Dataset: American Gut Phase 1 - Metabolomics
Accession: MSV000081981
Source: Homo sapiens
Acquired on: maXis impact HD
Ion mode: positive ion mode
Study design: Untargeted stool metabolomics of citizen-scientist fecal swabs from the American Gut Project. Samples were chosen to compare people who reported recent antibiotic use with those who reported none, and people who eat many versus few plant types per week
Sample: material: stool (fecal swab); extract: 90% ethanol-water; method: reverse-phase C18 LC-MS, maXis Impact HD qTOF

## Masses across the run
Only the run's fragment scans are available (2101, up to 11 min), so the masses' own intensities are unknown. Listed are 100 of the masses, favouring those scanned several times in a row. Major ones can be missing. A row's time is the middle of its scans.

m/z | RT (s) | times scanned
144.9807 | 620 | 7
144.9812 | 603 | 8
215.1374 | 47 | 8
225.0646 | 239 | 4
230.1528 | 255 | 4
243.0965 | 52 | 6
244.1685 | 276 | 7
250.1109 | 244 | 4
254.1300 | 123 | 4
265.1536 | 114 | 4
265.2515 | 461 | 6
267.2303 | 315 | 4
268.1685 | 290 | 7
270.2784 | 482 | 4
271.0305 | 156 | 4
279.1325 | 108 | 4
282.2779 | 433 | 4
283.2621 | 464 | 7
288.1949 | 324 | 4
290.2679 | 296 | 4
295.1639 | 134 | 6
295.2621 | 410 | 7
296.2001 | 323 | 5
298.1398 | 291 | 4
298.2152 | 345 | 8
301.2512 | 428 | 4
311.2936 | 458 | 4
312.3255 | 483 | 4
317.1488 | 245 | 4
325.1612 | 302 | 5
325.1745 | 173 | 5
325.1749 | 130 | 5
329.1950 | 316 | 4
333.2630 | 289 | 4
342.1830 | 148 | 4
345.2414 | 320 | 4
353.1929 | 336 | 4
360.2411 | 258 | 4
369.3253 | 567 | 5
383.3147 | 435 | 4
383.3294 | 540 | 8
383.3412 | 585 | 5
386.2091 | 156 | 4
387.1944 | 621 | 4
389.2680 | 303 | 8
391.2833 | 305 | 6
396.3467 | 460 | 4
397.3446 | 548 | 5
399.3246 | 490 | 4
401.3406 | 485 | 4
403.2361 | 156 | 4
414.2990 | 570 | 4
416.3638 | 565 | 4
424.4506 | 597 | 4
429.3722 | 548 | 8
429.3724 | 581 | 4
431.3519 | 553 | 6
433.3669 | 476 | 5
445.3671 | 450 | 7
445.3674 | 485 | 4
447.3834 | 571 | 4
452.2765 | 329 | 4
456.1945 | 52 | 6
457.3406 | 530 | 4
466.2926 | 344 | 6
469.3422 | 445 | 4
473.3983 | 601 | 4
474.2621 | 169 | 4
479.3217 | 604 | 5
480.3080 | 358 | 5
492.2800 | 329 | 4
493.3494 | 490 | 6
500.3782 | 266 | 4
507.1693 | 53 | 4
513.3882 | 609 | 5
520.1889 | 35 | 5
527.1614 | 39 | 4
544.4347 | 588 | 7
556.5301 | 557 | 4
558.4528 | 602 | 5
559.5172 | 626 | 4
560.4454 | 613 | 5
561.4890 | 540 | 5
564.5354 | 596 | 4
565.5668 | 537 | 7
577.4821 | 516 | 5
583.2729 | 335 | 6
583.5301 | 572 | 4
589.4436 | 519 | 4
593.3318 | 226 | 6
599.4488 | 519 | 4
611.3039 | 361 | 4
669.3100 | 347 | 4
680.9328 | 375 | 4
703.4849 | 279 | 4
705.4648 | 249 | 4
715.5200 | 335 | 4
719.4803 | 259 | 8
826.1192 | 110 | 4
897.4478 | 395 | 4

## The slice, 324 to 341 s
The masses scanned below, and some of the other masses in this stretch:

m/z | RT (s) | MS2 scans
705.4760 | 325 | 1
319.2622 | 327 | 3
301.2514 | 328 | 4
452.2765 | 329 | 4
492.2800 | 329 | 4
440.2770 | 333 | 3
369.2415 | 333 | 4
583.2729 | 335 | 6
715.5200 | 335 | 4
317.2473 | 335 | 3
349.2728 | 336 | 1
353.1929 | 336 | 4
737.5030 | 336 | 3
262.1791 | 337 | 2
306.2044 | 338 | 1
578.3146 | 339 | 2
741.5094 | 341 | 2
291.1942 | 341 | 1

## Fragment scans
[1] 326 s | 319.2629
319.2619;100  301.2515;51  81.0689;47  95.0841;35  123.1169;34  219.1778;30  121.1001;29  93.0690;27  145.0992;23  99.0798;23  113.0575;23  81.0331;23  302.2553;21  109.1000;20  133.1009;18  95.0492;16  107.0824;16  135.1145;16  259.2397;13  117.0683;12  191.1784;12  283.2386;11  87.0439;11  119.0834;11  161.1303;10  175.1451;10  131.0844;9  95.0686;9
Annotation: The ion is C21H35O2+. Estimated probability 1.00.
Fragment ions:
319.2619 precursor
283.2386 C21H31+ loss of 2 H2O
259.2397 C19H31+ loss of C2H4O2
191.1784 C14H23+
161.1303 C12H17+
145.0992 C11H13+
133.1009 C10H13+
131.0844 C10H11+
121.1001 C9H13+
117.0683 C9H9+
109.1000 C8H13+
99.0798 C6H11O+
95.0841 C7H11+
95.0492 C6H7O+
93.0690 C7H9+
87.0439 C4H7O2+
81.0689 C6H9+
81.0331 C5H5O+

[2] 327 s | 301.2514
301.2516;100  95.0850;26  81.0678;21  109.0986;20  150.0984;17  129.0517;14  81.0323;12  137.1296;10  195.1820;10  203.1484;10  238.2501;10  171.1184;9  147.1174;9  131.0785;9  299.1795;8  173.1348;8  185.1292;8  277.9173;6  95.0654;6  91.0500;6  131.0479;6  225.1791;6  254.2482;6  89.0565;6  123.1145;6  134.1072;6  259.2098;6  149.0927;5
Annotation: The ion is C21H33O+.

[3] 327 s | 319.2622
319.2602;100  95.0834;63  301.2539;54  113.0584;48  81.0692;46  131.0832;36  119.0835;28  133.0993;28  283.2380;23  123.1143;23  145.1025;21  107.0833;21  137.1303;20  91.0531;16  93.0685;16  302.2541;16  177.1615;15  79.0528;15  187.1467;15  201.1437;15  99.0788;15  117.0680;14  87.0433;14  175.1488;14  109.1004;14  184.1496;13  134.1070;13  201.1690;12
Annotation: The ion is C21H35O2+.

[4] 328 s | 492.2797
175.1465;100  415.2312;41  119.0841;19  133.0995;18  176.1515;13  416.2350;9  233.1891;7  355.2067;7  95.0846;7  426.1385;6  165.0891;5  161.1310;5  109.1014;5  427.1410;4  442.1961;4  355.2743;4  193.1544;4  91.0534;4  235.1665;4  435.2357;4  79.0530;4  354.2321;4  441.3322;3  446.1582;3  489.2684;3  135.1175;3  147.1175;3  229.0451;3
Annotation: C23H42NO10+; most likely C23H38O10 as [M+NH4]+. No structure assigned. Estimated probability 0.84.
Candidates for C23H38O10 [M+NH4]+, with the chance of each:
(4,6,7,9-tetraacetyloxy-5-propyldecan-2-yl) acetate, CCCC(C(CC(C)OC(C)=O)OC(C)=O)C(OC(C)=O)C(CC(C)OC(C)=O)OC(C)=O: 0.09
CCCC(CC(CC(CC(CC(C)OC(C)=O)OC(C)=O)OC(C)=O)OC(C)=O)OC(C)=O (in silico): 0.05
something else: 0.86
Fragment ions:
175.1465 C13H19+
165.0891 C10H13O2+
161.1310 C12H17+
133.0995 C10H13+
119.0841 C9H11+
95.0846 C7H11+

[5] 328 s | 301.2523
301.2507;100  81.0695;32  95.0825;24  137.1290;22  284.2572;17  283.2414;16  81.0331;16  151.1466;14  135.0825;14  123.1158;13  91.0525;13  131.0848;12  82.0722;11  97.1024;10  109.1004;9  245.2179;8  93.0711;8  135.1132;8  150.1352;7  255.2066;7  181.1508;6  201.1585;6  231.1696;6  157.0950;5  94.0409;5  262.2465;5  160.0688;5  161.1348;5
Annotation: Ion formula probably C21H33O+. A better scan would help confirm this.

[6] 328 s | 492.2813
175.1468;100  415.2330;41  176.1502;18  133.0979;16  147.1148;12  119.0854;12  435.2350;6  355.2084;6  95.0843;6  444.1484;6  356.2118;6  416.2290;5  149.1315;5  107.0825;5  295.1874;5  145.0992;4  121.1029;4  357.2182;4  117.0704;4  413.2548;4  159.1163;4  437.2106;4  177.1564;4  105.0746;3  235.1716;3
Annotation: Ion formula probably C30H36F2N3O+. A better scan would help confirm this. Estimated probability 0.75.
Fragment ions:
356.2118 C21H27FN3O+
175.1468 C13H19+
147.1148 C11H15+
145.0992 C11H13+
95.0843 C7H11+

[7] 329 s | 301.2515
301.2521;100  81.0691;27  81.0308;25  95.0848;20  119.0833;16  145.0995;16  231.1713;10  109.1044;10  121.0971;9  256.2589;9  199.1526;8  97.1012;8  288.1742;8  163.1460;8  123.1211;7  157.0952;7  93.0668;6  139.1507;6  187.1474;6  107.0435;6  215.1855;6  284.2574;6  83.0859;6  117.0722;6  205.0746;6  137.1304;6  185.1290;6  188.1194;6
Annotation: Low-mass fragments fit 145.0995 C11H13+, 95.0848 C7H11+, 81.0691 C6H9+.

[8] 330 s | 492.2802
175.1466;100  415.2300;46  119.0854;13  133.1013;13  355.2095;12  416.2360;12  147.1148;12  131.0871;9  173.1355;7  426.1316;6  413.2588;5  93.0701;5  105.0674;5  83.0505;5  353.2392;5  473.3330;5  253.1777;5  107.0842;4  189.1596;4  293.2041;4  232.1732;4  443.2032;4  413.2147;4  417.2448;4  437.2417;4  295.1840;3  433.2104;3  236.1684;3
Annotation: C23H42NO10+; most likely C23H38O10 as [M+NH4]+. No structure assigned. Estimated probability 0.81.
Candidates for C23H38O10 [M+NH4]+, with the chance of each:
(4,6,7,9-tetraacetyloxy-5-propyldecan-2-yl) acetate, CCCC(C(CC(C)OC(C)=O)OC(C)=O)C(OC(C)=O)C(CC(C)OC(C)=O)OC(C)=O: 0.09
CCCC(CC(CC(CC(CC(C)OC(C)=O)OC(C)=O)OC(C)=O)OC(C)=O)OC(C)=O (in silico): 0.05
something else: 0.86
Fragment ions:
415.2300 C21H35O8+ loss of C2H7NO2
355.2095 C19H31O6+
253.1777 C15H25O3+
175.1466 C13H19+
147.1148 C11H15+
119.0854 C9H11+
107.0842 C8H11+
93.0701 C7H9+

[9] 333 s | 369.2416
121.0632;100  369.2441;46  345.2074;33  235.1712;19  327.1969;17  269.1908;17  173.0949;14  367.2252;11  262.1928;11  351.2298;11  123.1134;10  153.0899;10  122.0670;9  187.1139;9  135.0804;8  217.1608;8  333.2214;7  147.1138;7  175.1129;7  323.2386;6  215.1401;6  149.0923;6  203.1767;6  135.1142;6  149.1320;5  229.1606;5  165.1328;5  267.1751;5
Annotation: Ion formula probably C24H33O3+. Estimated probability 0.59.
Fragment ions:
351.2298 C24H31O2+ loss of H2O
173.0949 C12H13O+
153.0899 C9H13O2+
149.1320 C11H17+
121.0632 C8H9O+

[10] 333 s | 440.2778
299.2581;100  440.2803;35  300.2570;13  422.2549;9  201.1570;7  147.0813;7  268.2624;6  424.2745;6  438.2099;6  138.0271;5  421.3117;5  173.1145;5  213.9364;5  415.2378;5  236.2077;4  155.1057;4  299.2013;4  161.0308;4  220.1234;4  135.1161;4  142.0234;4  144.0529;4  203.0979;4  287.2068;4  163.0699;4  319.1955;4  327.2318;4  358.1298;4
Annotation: Ion formula probably C27H38NO4+. Estimated probability 0.59.
Fragment ions:
440.2803 precursor
299.2581 C21H33N+•
155.1057 C9H15O2+

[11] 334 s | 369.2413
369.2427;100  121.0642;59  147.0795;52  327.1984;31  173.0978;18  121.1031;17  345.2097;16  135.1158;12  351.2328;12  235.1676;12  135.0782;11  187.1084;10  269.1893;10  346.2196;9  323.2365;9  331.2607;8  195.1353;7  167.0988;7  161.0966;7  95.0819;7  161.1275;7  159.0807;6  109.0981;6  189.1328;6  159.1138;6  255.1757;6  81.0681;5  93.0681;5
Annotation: Low-mass fragments fit 161.1275 C7H17N2O2+, 135.1158 C10H15+, 121.0642 C8H9O+.

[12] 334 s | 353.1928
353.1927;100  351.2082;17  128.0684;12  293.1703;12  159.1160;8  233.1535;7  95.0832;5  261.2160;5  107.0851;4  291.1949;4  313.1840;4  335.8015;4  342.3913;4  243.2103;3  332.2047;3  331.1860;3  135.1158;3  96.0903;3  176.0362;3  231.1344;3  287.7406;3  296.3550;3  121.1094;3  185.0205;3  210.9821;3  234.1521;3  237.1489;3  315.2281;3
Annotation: Precursor loses C2H4O2 to 293.1703. Low-mass fragments fit 159.1160 C12H15+, 135.1158 C10H15+, 107.0851 C8H11+.

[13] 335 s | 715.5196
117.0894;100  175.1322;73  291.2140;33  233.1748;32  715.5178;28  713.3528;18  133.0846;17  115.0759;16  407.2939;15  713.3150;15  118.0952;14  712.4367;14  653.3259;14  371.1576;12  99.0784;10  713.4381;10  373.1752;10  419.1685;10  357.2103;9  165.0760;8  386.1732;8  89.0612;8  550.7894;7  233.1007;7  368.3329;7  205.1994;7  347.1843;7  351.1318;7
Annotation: Tentatively PPG (12), CC(O)COC(C)COC(C)COC(C)COC(C)COC(C)COC(C)COC(C)COC(C)COC(C)COC(C)COC(C)CO (C36H74O13, [M+H]+). Estimated probability 0.52.
Candidates for C36H74O13 [M+H]+, with the chance of each:
PPG (12), CC(O)COC(C)COC(C)COC(C)COC(C)COC(C)COC(C)COC(C)COC(C)COC(C)COC(C)COC(C)CO: 0.52
something else: 0.48
Fragment ions:
715.5178 precursor
357.2103 C15H33O9+
291.2140 C15H31O5+
233.1007 C10H17O6+
175.1322 C9H19O3+
133.0846 C6H13O3+
117.0894 C6H13O2+

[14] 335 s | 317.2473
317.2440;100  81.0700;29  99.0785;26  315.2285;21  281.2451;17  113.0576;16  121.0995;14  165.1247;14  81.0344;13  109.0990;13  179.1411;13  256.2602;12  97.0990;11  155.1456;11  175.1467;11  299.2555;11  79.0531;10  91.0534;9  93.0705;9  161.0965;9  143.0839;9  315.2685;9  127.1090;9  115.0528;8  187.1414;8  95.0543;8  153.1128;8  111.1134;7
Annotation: The ion is C21H33O2+. A better scan would help confirm this.

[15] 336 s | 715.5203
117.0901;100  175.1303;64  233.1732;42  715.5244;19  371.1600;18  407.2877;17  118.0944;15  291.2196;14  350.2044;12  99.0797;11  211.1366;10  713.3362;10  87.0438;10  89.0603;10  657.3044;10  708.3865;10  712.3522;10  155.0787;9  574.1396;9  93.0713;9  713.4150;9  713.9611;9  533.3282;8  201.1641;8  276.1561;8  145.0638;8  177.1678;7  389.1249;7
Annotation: Likely PPG (12), CC(O)COC(C)COC(C)COC(C)COC(C)COC(C)COC(C)COC(C)COC(C)COC(C)COC(C)COC(C)CO (C36H74O13, [M+H]+). A better scan would help confirm this. Estimated probability 0.77.
Candidates for C36H74O13 [M+H]+, with the chance of each:
PPG (12), CC(O)COC(C)COC(C)COC(C)COC(C)COC(C)COC(C)COC(C)COC(C)COC(C)COC(C)COC(C)CO: 0.77
something else: 0.23
Fragment ions:
350.2044 C20H30O5+•
233.1732 C12H25O4+
145.0638 C10H9O+
117.0901 C6H13O2+
99.0797 C6H11O+
87.0438 C4H7O2+

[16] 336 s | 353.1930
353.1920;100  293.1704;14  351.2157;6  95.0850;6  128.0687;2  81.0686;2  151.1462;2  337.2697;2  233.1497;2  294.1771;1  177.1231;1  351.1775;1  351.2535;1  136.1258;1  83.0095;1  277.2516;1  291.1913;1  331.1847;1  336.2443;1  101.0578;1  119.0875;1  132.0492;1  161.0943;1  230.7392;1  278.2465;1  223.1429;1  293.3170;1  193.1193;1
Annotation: The ion is C17H30NaO6+. A better scan would help confirm this. Estimated probability 0.93.
Fragment ions:
353.1920 precursor
293.1704 C15H26NaO4+ loss of C2H4O2
291.1913 C16H28NaO3+ loss of CH2O3
233.1497 C13H22NaO2+
177.1231 C10H18NaO+
161.0943 C11H13O+
151.1462 C11H19+
95.0850 C7H11+
83.0095 C2H4NaO2+
81.0686 C6H9+

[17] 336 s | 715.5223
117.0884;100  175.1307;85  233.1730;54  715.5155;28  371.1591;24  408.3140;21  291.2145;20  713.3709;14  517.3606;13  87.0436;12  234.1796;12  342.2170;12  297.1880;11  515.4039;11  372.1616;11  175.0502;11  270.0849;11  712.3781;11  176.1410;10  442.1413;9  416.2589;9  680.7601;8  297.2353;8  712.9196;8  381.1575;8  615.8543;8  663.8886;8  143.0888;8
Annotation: Low-mass fragments fit 87.0436 C4H7O2+.

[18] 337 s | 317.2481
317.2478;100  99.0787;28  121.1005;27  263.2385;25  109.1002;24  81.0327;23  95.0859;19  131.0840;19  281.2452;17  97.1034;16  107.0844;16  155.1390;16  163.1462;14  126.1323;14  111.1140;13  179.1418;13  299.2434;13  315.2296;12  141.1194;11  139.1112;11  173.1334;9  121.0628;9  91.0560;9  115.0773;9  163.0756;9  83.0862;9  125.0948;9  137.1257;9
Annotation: Low-mass fragments fit 139.1112 C9H15O+, 125.0948 C8H13O+, 121.1005 C9H13+, 109.1002 C8H13+, 107.0844 C8H11+, 81.0327 C5H5O+.

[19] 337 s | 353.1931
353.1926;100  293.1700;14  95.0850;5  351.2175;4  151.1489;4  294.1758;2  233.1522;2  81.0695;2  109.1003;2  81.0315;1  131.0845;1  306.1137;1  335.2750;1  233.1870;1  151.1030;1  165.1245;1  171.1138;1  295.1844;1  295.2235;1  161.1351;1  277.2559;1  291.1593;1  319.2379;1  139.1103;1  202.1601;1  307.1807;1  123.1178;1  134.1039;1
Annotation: Precursor loses C2H4O2 to 293.1700. Low-mass fragments fit 139.1103 C9H15O+, 131.0845 C10H11+, 109.1003 C8H13+, 95.0850 C7H11+, 81.0695 C6H9+.

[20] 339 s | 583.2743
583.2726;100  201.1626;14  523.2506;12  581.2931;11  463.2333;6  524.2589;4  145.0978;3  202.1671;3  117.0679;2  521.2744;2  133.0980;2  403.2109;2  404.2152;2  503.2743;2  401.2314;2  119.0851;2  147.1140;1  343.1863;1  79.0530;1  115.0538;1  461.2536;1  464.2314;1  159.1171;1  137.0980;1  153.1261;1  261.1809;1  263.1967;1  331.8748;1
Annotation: Ion formula probably C29H43O12+. A better scan would help confirm this. Estimated probability 0.72.
Fragment ions:
583.2726 precursor
524.2589 C27H40O10+•
523.2506 C27H39O10+ loss of C2H4O2
404.2152 C23H32O6+•
343.1863 C21H27O4+
201.1626 C15H21+
153.1261 C10H17O+
119.0851 C9H11+
115.0538 C9H7+
79.0530 C6H7+

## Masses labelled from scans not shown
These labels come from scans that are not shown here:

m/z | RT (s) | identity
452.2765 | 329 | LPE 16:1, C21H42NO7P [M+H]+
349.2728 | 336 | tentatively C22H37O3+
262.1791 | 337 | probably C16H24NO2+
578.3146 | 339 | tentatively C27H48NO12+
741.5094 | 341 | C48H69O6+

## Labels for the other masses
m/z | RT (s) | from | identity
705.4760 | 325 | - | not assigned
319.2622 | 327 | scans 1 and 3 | C21H35O2+
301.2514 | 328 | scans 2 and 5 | probably C21H33O+
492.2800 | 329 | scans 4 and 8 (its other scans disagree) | probably C23H38O10 [M+NH4]+
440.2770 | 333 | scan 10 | tentatively C27H38NO4+
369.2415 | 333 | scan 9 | tentatively C24H33O3+
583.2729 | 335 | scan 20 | tentatively C29H43O12+
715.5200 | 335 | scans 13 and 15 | likely PPG (12), C36H74O13 [M+H]+, usually a lab contaminant
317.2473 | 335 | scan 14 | probably C21H33O2+
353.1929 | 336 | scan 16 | probably C17H30NaO6+
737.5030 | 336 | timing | probably [M+Na]+ of the molecule that gives 715.5200 (likely PPG (12)), usually a lab contaminant
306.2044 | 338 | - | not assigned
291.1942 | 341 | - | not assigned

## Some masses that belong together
- At 335 s, 2 masses probably come from one molecule, likely PPG (12) (C36H74O13), usually a lab contaminant: 715.5200 [M+H]+ and 737.5030 [M+Na]+.